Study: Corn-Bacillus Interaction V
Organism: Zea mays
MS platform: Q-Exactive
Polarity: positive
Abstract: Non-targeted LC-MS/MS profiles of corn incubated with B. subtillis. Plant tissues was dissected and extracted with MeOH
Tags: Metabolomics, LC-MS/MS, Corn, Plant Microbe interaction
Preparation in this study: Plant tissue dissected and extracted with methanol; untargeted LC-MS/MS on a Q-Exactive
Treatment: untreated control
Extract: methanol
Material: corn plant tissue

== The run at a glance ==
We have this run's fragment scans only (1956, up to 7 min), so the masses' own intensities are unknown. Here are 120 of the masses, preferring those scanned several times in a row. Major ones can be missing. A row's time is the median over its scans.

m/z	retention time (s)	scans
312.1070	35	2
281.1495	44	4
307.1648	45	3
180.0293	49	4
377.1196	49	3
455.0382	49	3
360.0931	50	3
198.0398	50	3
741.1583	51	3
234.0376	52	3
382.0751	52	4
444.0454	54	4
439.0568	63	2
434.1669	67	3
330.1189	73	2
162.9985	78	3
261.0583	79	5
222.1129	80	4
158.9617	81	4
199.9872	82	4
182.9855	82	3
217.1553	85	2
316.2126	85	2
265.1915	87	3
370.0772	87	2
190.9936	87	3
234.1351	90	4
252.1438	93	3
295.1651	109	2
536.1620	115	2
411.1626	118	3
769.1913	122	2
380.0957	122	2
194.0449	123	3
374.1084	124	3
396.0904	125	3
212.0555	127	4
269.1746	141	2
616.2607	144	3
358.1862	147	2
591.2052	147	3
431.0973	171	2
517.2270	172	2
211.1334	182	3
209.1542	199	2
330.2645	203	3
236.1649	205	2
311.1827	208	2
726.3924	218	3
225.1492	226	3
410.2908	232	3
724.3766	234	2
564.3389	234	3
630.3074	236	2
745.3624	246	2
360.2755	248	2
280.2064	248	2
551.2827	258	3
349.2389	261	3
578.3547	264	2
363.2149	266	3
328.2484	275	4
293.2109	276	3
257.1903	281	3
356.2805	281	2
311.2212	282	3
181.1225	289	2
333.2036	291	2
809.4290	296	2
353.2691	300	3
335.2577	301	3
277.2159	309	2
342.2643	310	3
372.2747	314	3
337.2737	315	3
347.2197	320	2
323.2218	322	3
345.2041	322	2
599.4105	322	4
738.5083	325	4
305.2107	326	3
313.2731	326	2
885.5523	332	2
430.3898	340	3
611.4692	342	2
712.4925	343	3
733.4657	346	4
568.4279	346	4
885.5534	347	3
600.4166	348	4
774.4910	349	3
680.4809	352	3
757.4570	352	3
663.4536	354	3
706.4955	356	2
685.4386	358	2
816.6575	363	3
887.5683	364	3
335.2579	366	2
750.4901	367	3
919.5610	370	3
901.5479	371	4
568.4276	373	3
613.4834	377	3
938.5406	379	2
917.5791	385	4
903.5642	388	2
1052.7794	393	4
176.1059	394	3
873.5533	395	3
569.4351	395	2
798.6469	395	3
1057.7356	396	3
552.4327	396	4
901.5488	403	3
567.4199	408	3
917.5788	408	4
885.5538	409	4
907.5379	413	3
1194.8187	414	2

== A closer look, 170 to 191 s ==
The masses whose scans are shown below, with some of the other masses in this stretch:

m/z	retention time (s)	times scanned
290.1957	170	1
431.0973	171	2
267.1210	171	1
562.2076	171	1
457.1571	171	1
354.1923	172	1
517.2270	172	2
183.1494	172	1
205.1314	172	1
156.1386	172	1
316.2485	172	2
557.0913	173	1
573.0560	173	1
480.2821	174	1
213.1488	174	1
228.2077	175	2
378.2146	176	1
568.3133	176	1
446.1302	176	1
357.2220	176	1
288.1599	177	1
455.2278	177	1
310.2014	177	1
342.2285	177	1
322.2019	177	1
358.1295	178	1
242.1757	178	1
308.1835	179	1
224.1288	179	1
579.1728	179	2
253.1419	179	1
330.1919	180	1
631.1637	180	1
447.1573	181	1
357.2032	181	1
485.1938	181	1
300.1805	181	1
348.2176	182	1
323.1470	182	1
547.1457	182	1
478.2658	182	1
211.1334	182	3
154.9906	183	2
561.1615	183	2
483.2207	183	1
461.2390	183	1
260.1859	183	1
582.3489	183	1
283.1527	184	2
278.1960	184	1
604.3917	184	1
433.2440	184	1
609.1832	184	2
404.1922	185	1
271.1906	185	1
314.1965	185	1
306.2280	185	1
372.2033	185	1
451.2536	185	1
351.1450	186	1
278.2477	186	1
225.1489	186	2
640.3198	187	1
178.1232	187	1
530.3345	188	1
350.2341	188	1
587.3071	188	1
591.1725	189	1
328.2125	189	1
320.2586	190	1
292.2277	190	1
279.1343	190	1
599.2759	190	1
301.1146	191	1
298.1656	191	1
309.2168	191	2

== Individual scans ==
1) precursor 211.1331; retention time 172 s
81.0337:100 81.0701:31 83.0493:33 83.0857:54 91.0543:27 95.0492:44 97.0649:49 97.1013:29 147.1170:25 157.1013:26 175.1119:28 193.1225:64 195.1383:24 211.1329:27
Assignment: The ion is C12H19O3+.
Peaks: 81.0337 C5H5O+; 81.0701 C6H9+; 83.0493 C5H7O+; 83.0857 C6H11+; 91.0543 C7H7+; 95.0492 C6H7O+; 97.0649 C6H9O+; 97.1013 C7H13+; 147.1170 C11H15+ (loss of CH2O2 + H2O); 157.1013 C12H13+ (loss of 3 H2O); 175.1119 C12H15O+ (loss of 2 H2O); 193.1225 C12H17O2+ (loss of H2O); 211.1329 C12H19O3+ precursor

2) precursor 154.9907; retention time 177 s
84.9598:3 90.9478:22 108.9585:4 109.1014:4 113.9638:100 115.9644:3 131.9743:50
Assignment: Likely inorganic or metal-containing ion.

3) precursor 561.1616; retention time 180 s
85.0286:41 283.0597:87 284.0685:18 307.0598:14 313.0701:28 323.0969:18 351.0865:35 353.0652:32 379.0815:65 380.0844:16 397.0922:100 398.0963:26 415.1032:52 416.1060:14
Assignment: cassiaoccidentalin A, CC1OC(c2c(O)cc3oc(-c4ccc(O)cc4)cc(=O)c3c2O)C(OC2OC(C)C(O)C(O)C2O)C(=O)C1O or a close isomer (C27H28O13, [M+H]+).
Peaks: 85.0286 C4H5O2+; 283.0597 C16H11O5+; 284.0685 C16H12O5+•; 307.0598 C18H11O5+; 313.0701 C17H13O6+; 323.0969 C12H19O10+; 351.0865 C20H15O6+; 353.0652 C19H13O7+; 379.0815 C21H15O7+; 397.0922 C21H17O8+; 415.1032 C21H19O9+
Chance of each structure for C27H28O13 [M+H]+: cassiaoccidentalin A, CC1OC(c2c(O)cc3oc(-c4ccc(O)cc4)cc(=O)c3c2O)C(OC2OC(C)C(O)C(O)C2O)C(=O)C1O, p=17%; CC1OC(c2c(O)cc(O)c3c(=O)cc(-c4ccc(O)cc4)oc23)C(OC2OC(C)C(O)C(O)C2O)C(=O)C1O, p=4%; not listed, p=79%

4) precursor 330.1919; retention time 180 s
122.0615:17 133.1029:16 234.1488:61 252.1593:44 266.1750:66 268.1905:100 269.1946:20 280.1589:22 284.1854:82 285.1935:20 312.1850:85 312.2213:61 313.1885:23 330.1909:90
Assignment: The ion is C16H28NO6+.
Peaks: 234.1488 C14H20NO2+; 252.1593 C14H22NO3+ (loss of C2H6O3); 266.1750 C15H24NO3+ (loss of CH2O2 + H2O); 268.1905 C15H26NO3+ (loss of CH2O3); 284.1854 C15H26NO4+ (loss of CH2O2); 330.1909 C16H28NO6+ precursor

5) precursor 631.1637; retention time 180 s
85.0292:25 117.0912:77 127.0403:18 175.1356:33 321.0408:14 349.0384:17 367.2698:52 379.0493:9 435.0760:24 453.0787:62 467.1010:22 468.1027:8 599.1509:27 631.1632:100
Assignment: C28H32NaO15+; most likely C28H32O15 as [M+Na]+. No structure assigned.
Peaks: 85.0292 C4H5O2+; 117.0912 C6H13O2+; 349.0384 C10H14NaO12+; 453.0787 C21H18NaO10+; 631.1632 C28H32NaO15+ precursor

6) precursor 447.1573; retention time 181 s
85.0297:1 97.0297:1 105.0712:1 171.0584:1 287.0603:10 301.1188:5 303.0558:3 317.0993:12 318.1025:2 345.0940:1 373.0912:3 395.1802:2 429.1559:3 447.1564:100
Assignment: C20H28N2NaO6S+; most likely C20H28N2O6S as [M+Na]+. No structure assigned. This scan alone may not settle the call.
Peaks: 171.0584 C7H11N2OS+; 287.0603 C13H14NNaO3S+•; 317.0993 C15H18NaO6+; 447.1564 C20H28N2NaO6S+ precursor

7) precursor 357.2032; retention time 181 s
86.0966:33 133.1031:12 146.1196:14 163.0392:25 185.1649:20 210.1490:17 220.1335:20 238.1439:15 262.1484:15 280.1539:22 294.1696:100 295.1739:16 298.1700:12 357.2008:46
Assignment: Tentative composition C17H29N2O6+.
Peaks: 86.0966 C5H12N+; 163.0392 C9H7O3+; 185.1649 C10H21N2O+; 210.1490 C12H20NO2+; 220.1335 C13H18NO2+; 238.1439 C13H20NO3+; 280.1539 C15H22NO4+ (loss of C2H7NO2); 294.1696 C16H24NO4+ (loss of CH5NO2); 357.2008 C17H29N2O6+ precursor

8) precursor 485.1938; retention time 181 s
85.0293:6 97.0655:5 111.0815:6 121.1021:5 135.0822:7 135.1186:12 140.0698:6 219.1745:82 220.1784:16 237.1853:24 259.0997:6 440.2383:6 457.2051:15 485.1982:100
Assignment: By mass alone: 97.0655 C6H9O+, 85.0293 C4H5O2+.

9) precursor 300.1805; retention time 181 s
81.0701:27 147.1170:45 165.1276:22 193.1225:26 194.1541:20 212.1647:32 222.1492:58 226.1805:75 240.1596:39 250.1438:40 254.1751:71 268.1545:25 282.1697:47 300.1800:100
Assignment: The ion is C15H26NO5+.
Peaks: 81.0701 C6H9+; 147.1170 C11H15+; 165.1276 C11H17O+; 193.1225 C12H17O2+; 194.1541 C12H20NO+; 212.1647 C12H22NO2+ (loss of C3H4O3); 222.1492 C13H20NO2+ (loss of C2H6O3); 226.1805 C13H24NO2+ (loss of C2H2O3); 240.1596 C13H22NO3+ (loss of C2H4O2); 250.1438 C14H20NO3+; 254.1751 C14H24NO3+ (loss of CH2O2); 268.1545 C14H22NO4+ (loss of CH4O); 282.1697 C15H24NO4+ (loss of H2O); 300.1800 C15H26NO5+ precursor

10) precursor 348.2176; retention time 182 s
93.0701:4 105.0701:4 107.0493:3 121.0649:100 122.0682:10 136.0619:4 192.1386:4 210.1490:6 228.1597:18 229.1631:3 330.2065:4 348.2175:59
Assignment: C20H30NO4+; most likely C20H29NO4 as [M+H]+. No structure assigned.
Peaks: 93.0701 C7H9+; 121.0649 C8H9O+; 210.1490 C12H20NO2+; 228.1597 C12H22NO3+; 330.2065 C20H28NO3+ (loss of H2O); 348.2175 C20H30NO4+ precursor

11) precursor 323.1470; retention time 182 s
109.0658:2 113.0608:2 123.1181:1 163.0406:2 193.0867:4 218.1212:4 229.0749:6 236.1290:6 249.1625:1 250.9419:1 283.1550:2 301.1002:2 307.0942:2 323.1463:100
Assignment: [M+Na]+ of C16H20N4O2; best candidate, uncertain: Azapropazone, CCCC1C(=O)N2C(N(C)C)=Nc3ccc(C)cc3N2C1=O.
Peaks: 109.0658 C7H9O+; 113.0608 C6H9O2+; 193.0867 C12H12NNa+•; 236.1290 C14H17N2Na+•; 283.1550 C16H19N4O+ (loss of HNaO); 323.1463 C16H20N4NaO2+ precursor
Chance of each structure for C16H20N4O2 [M+Na]+: Azapropazone, CCCC1C(=O)N2C(N(C)C)=Nc3ccc(C)cc3N2C1=O, p=58%; not listed, p=42%

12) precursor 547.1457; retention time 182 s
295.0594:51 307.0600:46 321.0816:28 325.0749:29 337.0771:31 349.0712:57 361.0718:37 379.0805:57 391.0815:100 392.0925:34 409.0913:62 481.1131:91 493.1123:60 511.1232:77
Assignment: The ion is C26H27O13+. Class: Flavonoids.
Peaks: 295.0594 C17H11O5+; 307.0600 C18H11O5+; 321.0816 C12H17O10+; 337.0771 C12H17O11+; 349.0712 C20H13O6+; 379.0805 C21H15O7+; 409.0913 C22H17O8+; 481.1131 C25H21O10+; 493.1123 C26H21O10+ (loss of 3 H2O); 511.1232 C26H23O11+ (loss of 2 H2O)

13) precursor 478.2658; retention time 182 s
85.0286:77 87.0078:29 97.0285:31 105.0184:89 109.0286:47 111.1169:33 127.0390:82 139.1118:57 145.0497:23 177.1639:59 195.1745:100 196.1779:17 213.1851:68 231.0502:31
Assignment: C22H40NO10+; most likely C22H36O10 as [M+NH4]+. No structure assigned.
Peaks: 85.0286 C4H5O2+; 87.0078 C3H3O3+; 97.0285 C5H5O2+; 105.0184 C3H5O4+; 109.0286 C6H5O2+; 111.1169 C8H15+; 127.0390 C6H7O3+; 139.1118 C9H15O+; 145.0497 C6H9O4+; 177.1639 C13H21+; 195.1745 C13H23O+; 213.1851 C13H25O2+; 231.0502 C9H11O7+

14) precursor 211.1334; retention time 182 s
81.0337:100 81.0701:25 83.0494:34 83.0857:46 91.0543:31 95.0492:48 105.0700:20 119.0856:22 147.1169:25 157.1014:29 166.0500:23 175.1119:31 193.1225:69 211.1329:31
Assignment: The ion is C12H19O3+.
Peaks: 81.0337 C5H5O+; 81.0701 C6H9+; 83.0494 C5H7O+; 83.0857 C6H11+; 91.0543 C7H7+; 95.0492 C6H7O+; 105.0700 C8H9+; 119.0856 C9H11+ (loss of C3H8O3); 147.1169 C11H15+ (loss of CH2O2 + H2O); 157.1014 C12H13+ (loss of 3 H2O); 175.1119 C12H15O+ (loss of 2 H2O); 193.1225 C12H17O2+ (loss of H2O); 211.1329 C12H19O3+ precursor

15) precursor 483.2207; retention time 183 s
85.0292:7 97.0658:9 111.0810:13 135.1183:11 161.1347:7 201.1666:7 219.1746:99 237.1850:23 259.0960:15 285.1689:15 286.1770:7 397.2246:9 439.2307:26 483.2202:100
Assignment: Elutes with scan 13, and the two masses fit one molecule, C22H36O10, as [M+NH4]+ there and [M+Na]+ here. So this ion is probably C22H36NaO10+.
Peaks: 85.0292 C4H5O2+; 97.0658 C6H9O+; 111.0810 C7H11O+; 219.1746 C15H23O+; 237.1850 C15H25O2+; 259.0960 C15H15O4+; 439.2307 C21H36NaO8+ (loss of CO2); 483.2202 C22H36NaO10+ precursor

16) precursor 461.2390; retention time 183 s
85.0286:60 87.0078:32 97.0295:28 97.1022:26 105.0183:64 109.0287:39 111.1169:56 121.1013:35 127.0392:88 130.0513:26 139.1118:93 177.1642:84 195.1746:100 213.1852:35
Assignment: Comes out with scan 13, and the two masses fit one molecule, C22H36O10, as [M+NH4]+ there and [M+H]+ here. The ion is then C22H37O10+.
Peaks: 85.0286 C4H5O2+; 87.0078 C3H3O3+; 97.1022 C7H13+; 105.0183 C3H5O4+; 109.0287 C6H5O2+; 111.1169 C8H15+; 127.0392 C6H7O3+; 139.1118 C9H15O+; 177.1642 C13H21+; 195.1746 C13H23O+; 213.1852 C13H25O2+
Chance of each structure for C22H36O10 [M+H]+: CC(CCC1C(C)CC(=O)CC1(C)C)OC1OC(COC(=O)CC(=O)O)C(O)C(O)C1O (in silico), p=10%; not listed, p=90%

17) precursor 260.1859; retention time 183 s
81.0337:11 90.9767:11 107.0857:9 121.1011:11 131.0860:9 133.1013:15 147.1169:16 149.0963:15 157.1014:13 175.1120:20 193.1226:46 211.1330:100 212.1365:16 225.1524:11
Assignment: C13H26NO4+; most likely C13H22O4 as [M+NH4]+. No structure assigned.
Peaks: 81.0337 C5H5O+; 107.0857 C8H11+; 131.0860 C10H11+; 147.1169 C11H15+; 149.0963 C10H13O+; 157.1014 C12H13+; 175.1120 C12H15O+; 193.1226 C12H17O2+; 211.1330 C12H19O3+

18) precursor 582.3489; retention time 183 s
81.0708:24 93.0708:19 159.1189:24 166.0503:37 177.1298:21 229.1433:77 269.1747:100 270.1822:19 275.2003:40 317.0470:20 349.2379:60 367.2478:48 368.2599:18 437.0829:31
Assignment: The ion is C27H52NO12+.
Peaks: 81.0708 C6H9+; 93.0708 C7H9+; 166.0503 C8H8NO3+; 229.1433 C12H21O4+; 269.1747 C15H25O4+; 275.2003 C18H27O2+

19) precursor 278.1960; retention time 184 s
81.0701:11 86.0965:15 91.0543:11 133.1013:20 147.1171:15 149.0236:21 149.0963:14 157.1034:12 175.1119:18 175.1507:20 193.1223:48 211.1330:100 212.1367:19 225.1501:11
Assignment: C13H28NO5+; most likely C13H24O5 as [M+NH4]+. No structure assigned.
Peaks: 81.0701 C6H9+; 91.0543 C7H7+; 147.1171 C11H15+; 149.0963 C10H13O+; 175.1119 C12H15O+; 193.1223 C12H17O2+; 211.1330 C12H19O3+

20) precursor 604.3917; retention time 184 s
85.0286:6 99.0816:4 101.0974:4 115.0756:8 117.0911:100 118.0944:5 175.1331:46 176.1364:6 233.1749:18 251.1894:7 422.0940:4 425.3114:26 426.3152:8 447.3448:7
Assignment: C27H58NO13+; most likely C27H54O13 as [M+NH4]+. No structure assigned.
Peaks: 85.0286 C4H5O2+; 115.0756 C6H11O2+; 117.0911 C6H13O2+; 175.1331 C9H19O3+; 233.1749 C12H25O4+; 425.3114 C21H45O8+
Chance of each structure for C27H54O13 [M+NH4]+: CC(O)COC(C)COC(C)COC(C)COC(C)COC(C)COC(C)COC1OC(CO)C(O)C(O)C1O (in silico), p=14%; CC(CO)OCC(C)OCC(C)OCC(C)OCC(C)OCC(C)OCC(C)OC1OC(CO)C(O)C(O)C1O (in silico), p=4%; not listed, p=82%

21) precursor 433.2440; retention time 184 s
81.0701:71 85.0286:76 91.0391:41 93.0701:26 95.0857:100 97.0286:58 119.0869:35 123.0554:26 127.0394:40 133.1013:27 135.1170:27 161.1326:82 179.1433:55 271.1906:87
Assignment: The ion is C21H37O9+. Another ion of the same compound would help confirm this.
Peaks: 81.0701 C6H9+; 85.0286 C4H5O2+; 91.0391 C3H7O3+; 93.0701 C7H9+; 95.0857 C7H11+; 97.0286 C5H5O2+; 127.0394 C6H7O3+; 135.1170 C10H15+; 161.1326 C12H17+; 179.1433 C12H19O+; 271.1906 C15H27O4+

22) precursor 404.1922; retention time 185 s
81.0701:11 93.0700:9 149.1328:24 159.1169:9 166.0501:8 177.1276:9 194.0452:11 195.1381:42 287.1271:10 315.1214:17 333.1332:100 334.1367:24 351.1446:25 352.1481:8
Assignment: C18H30NO9+; most likely C18H26O9 as [M+NH4]+. No structure assigned.
Peaks: 81.0701 C6H9+; 93.0700 C7H9+; 149.1328 C11H17+; 159.1169 C12H15+; 166.0501 C8H8NO3+; 177.1276 C12H17O+; 194.0452 C9H8NO4+; 195.1381 C12H19O2+; 287.1271 C17H19O4+; 315.1214 C18H19O5+; 333.1332 C18H21O6+; 351.1446 C18H23O7+ (loss of 2 H2O + NH3)

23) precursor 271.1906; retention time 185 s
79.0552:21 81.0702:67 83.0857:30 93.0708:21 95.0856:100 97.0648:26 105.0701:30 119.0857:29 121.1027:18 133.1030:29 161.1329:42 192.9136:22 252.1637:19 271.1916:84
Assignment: The ion is C15H27O4+.
Peaks: 79.0552 C6H7+; 81.0702 C6H9+; 83.0857 C6H11+; 93.0708 C7H9+; 95.0856 C7H11+; 97.0648 C6H9O+; 105.0701 C8H9+; 119.0857 C9H11+; 161.1329 C12H17+; 271.1916 C15H27O4+ precursor

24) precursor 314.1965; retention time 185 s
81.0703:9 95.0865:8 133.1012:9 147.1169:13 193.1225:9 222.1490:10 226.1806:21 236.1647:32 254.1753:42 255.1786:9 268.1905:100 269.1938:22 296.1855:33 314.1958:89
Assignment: Tentative composition C16H28NO5+.
Peaks: 81.0703 C6H9+; 95.0865 C7H11+; 147.1169 C11H15+; 193.1225 C12H17O2+; 222.1490 C13H20NO2+ (loss of C3H8O3); 226.1806 C13H24NO2+ (loss of C3H4O3); 236.1647 C14H22NO2+ (loss of C2H6O3); 254.1753 C14H24NO3+ (loss of C2H4O2); 268.1905 C15H26NO3+ (loss of CH2O2); 296.1855 C16H26NO4+ (loss of H2O); 314.1958 C16H28NO5+ precursor

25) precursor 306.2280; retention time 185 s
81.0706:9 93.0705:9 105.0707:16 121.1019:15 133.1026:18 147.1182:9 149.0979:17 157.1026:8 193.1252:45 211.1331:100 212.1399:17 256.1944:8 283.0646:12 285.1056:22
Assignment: By mass alone: 105.0707 C8H9+, 93.0705 C7H9+, 81.0706 C6H9+.

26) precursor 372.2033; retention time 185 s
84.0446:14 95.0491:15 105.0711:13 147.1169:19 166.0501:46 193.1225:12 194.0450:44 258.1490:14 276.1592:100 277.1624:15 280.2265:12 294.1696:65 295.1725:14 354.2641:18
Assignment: Tentative composition C18H30NO7+.
Peaks: 84.0446 C4H6NO+; 95.0491 C6H7O+; 147.1169 C11H15+; 166.0501 C8H8NO3+; 193.1225 C12H17O2+; 194.0450 C9H8NO4+; 258.1490 C16H20NO2+; 276.1592 C16H22NO3+; 294.1696 C16H24NO4+ (loss of C2H6O3)

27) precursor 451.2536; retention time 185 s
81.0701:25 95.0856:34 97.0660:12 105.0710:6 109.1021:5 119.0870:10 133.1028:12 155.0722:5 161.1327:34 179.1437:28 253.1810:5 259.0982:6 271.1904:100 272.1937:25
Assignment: C21H39O10+; most likely C21H38O10 as [M+H]+. No structure assigned.
Peaks: 81.0701 C6H9+; 95.0856 C7H11+; 109.1021 C8H13+; 161.1327 C12H17+; 179.1437 C12H19O+; 253.1810 C15H25O3+; 271.1904 C15H27O4+

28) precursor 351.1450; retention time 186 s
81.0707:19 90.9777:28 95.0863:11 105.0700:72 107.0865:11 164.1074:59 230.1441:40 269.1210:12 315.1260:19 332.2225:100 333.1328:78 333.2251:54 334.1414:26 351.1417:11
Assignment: Elutes with scan 22, and together they fit one molecule, C18H26O9, as [M+NH4]+ there and [M+H-2H2O]+ here. Going by this scan only: By mass alone: 164.1074 C10H14NO+, 105.0700 C8H9+, 95.0863 C7H11+, 81.0707 C6H9+.

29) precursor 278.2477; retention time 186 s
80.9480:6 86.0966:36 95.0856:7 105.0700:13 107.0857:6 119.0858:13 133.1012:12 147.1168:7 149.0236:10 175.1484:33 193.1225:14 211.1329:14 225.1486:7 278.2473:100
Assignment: By mass alone: 147.1168 C11H15+, 119.0858 C9H11+, 107.0857 C8H11+, 105.0700 C8H9+, 95.0856 C7H11+, 86.0966 C5H12N+. Commonly read as 86.0966 (leucine or isoleucine immonium), though other structures fit.

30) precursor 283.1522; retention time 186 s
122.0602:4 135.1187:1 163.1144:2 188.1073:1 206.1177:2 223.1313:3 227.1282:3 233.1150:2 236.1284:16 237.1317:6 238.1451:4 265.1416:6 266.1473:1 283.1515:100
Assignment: Tentative composition C13H24NaO5+. This scan alone may not settle the call.

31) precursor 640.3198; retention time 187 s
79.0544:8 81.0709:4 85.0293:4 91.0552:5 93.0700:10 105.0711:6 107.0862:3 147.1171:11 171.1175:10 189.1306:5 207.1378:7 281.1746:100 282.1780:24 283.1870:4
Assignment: C28H50NO15+; most likely C28H46O15 as [M+NH4]+. No structure assigned.
Peaks: 79.0544 C6H7+; 91.0552 C7H7+; 93.0700 C7H9+; 147.1171 C11H15+; 171.1175 C13H15+; 207.1378 C13H19O2+; 281.1746 C16H25O4+

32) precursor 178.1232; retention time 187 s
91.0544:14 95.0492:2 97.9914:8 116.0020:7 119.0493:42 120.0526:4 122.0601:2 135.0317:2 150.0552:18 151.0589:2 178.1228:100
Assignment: The ion is C11H16NO+.
Peaks: 91.0544 C7H7+ (loss of C4H9NO); 119.0493 C8H7O+ (loss of C3H9N); 178.1228 C11H16NO+ precursor

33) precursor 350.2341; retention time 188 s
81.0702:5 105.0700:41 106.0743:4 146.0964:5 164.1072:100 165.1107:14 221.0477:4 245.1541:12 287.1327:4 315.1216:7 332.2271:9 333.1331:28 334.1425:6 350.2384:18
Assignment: Ranked ion formulas (unconfirmed): C20H32NO4+ 0.58. Assuming C20H32NO4+: peaks explained: 245.1541 C16H21O2+, 164.1072 C10H14NO+, 146.0964 C10H12N+, 105.0700 C8H9+, 81.0702 C6H9+.

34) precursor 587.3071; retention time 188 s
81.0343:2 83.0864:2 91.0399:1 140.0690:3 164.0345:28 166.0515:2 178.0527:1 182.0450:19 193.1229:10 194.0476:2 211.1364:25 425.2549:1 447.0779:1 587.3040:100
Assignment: By mass alone: 83.0864 C6H11+, 81.0343 C5H5O+.

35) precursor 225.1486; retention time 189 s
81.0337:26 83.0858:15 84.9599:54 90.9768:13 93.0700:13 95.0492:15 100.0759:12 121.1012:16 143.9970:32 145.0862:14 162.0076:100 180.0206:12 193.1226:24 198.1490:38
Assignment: Appears at about the same time as scan 17, and together they fit one molecule, C13H22O4, as [M+NH4]+ there and [M+H-H2O]+ here. That would make the ion C13H21O3+.

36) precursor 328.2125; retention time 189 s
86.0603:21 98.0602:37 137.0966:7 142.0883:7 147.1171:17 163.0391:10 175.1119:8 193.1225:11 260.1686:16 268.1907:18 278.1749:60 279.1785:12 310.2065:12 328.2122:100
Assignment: Tentative composition C17H30NO5+. This scan alone may not settle the call.
Peaks: 86.0603 C4H8NO+; 98.0602 C5H8NO+; 137.0966 C9H13O+; 147.1171 C11H15+; 163.0391 C9H7O3+; 175.1119 C12H15O+; 193.1225 C12H17O2+; 268.1907 C15H26NO3+ (loss of C2H4O2); 278.1749 C16H24NO3+; 328.2122 C17H30NO5+ precursor

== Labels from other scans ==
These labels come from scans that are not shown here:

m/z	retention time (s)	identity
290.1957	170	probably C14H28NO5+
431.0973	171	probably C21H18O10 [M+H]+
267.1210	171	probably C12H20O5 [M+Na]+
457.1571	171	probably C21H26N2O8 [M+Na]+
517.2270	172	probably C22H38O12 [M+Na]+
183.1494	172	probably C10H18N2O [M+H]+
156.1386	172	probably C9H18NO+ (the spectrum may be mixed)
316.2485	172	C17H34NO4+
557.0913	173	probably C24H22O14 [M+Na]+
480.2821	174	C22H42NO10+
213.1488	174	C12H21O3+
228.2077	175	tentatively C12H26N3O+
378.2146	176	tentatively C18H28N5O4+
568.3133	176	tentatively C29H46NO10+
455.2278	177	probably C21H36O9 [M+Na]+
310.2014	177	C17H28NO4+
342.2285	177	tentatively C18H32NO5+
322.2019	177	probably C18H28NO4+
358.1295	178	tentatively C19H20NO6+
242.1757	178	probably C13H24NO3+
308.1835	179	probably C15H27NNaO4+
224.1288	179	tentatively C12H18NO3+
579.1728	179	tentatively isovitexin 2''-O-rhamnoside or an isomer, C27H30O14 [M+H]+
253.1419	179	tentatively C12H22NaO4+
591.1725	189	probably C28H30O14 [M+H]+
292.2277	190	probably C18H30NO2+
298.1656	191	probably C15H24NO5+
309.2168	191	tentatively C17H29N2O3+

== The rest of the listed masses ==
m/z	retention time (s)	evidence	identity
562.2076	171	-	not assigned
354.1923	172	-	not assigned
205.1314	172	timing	probably [M+Na]+ of the molecule that gives 183.1494 (C10H18N2O)
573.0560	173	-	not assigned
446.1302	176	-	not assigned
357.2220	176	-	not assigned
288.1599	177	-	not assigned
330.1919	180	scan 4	C16H28NO6+
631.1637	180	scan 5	probably C28H32O15 [M+Na]+
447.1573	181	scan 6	probably C20H28N2O6S [M+Na]+
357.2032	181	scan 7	tentatively C17H29N2O6+
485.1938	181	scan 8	not assigned
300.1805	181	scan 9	C15H26NO5+
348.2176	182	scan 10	probably C20H29NO4 [M+H]+
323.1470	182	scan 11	tentatively Azapropazone, C16H20N4O2 [M+Na]+
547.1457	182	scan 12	C26H27O13+
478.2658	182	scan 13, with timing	probably [M+NH4]+ of the molecule that gives 461.2390 (C22H36O10)
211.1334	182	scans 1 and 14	C12H19O3+
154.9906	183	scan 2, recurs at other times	probably an inorganic or metal-containing ion (perhaps background, or a peak's tail)
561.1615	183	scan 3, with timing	cassiaoccidentalin A or an isomer, C27H28O13 [M+H]+, though it may just be [M+H-H2O]+ of the molecule that gives 579.1728 (tentatively isovitexin 2''-O-rhamnoside or an isomer)
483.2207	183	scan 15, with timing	probably [M+Na]+ of the molecule that gives 461.2390 (C22H36O10)
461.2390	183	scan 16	probably C22H36O10 [M+H]+
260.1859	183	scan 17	probably C13H22O4 [M+NH4]+
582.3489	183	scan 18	C27H52NO12+
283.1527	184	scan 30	tentatively C13H24NaO5+
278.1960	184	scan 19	probably C13H24O5 [M+NH4]+
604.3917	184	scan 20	probably C27H54O13 [M+NH4]+
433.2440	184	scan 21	probably C21H37O9+
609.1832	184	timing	probably [M+H]+ of the molecule that gives 631.1637 (C28H32O15)
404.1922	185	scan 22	probably C18H26O9 [M+NH4]+
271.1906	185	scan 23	C15H27O4+
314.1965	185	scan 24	tentatively C16H28NO5+
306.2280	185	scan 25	not assigned
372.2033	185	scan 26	tentatively C18H30NO7+
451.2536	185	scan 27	probably C21H38O10 [M+H]+
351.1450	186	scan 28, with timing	probably [M+H-2H2O]+ of the molecule that gives 404.1922 (C18H26O9)
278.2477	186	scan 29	not assigned
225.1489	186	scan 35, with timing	probably [M+H-2H2O]+ of the molecule that gives 278.1960 (C13H24O5)
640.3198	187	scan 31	probably C28H46O15 [M+NH4]+
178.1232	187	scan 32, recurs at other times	C11H16NO+ (perhaps background, or a peak's tail)
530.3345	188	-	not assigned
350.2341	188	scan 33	not assigned
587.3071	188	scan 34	not assigned
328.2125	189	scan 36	tentatively C17H30NO5+
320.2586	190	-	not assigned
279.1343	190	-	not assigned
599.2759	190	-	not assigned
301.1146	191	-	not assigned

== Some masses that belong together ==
- At 172 s, 2 masses probably come from one molecule, C10H18N2O: 183.1494 [M+H]+ and 205.1314 [M+Na]+.
- At 180 s, 2 masses probably come from one molecule, C28H32O15: 631.1637 [M+Na]+ and 609.1832 [M+H]+.
- At 183 s, 3 masses probably come from one molecule, C22H36O10: 461.2390 [M+H]+, 483.2207 [M+Na]+ and 478.2658 [M+NH4]+.
- At 184 s, 2 masses probably come from one molecule, C13H24O5: 278.1960 [M+NH4]+ and 225.1489 [M+H-2H2O]+.
- At 185 s, 2 masses probably come from one molecule, C18H26O9: 404.1922 [M+NH4]+ and 351.1450 [M+H-2H2O]+.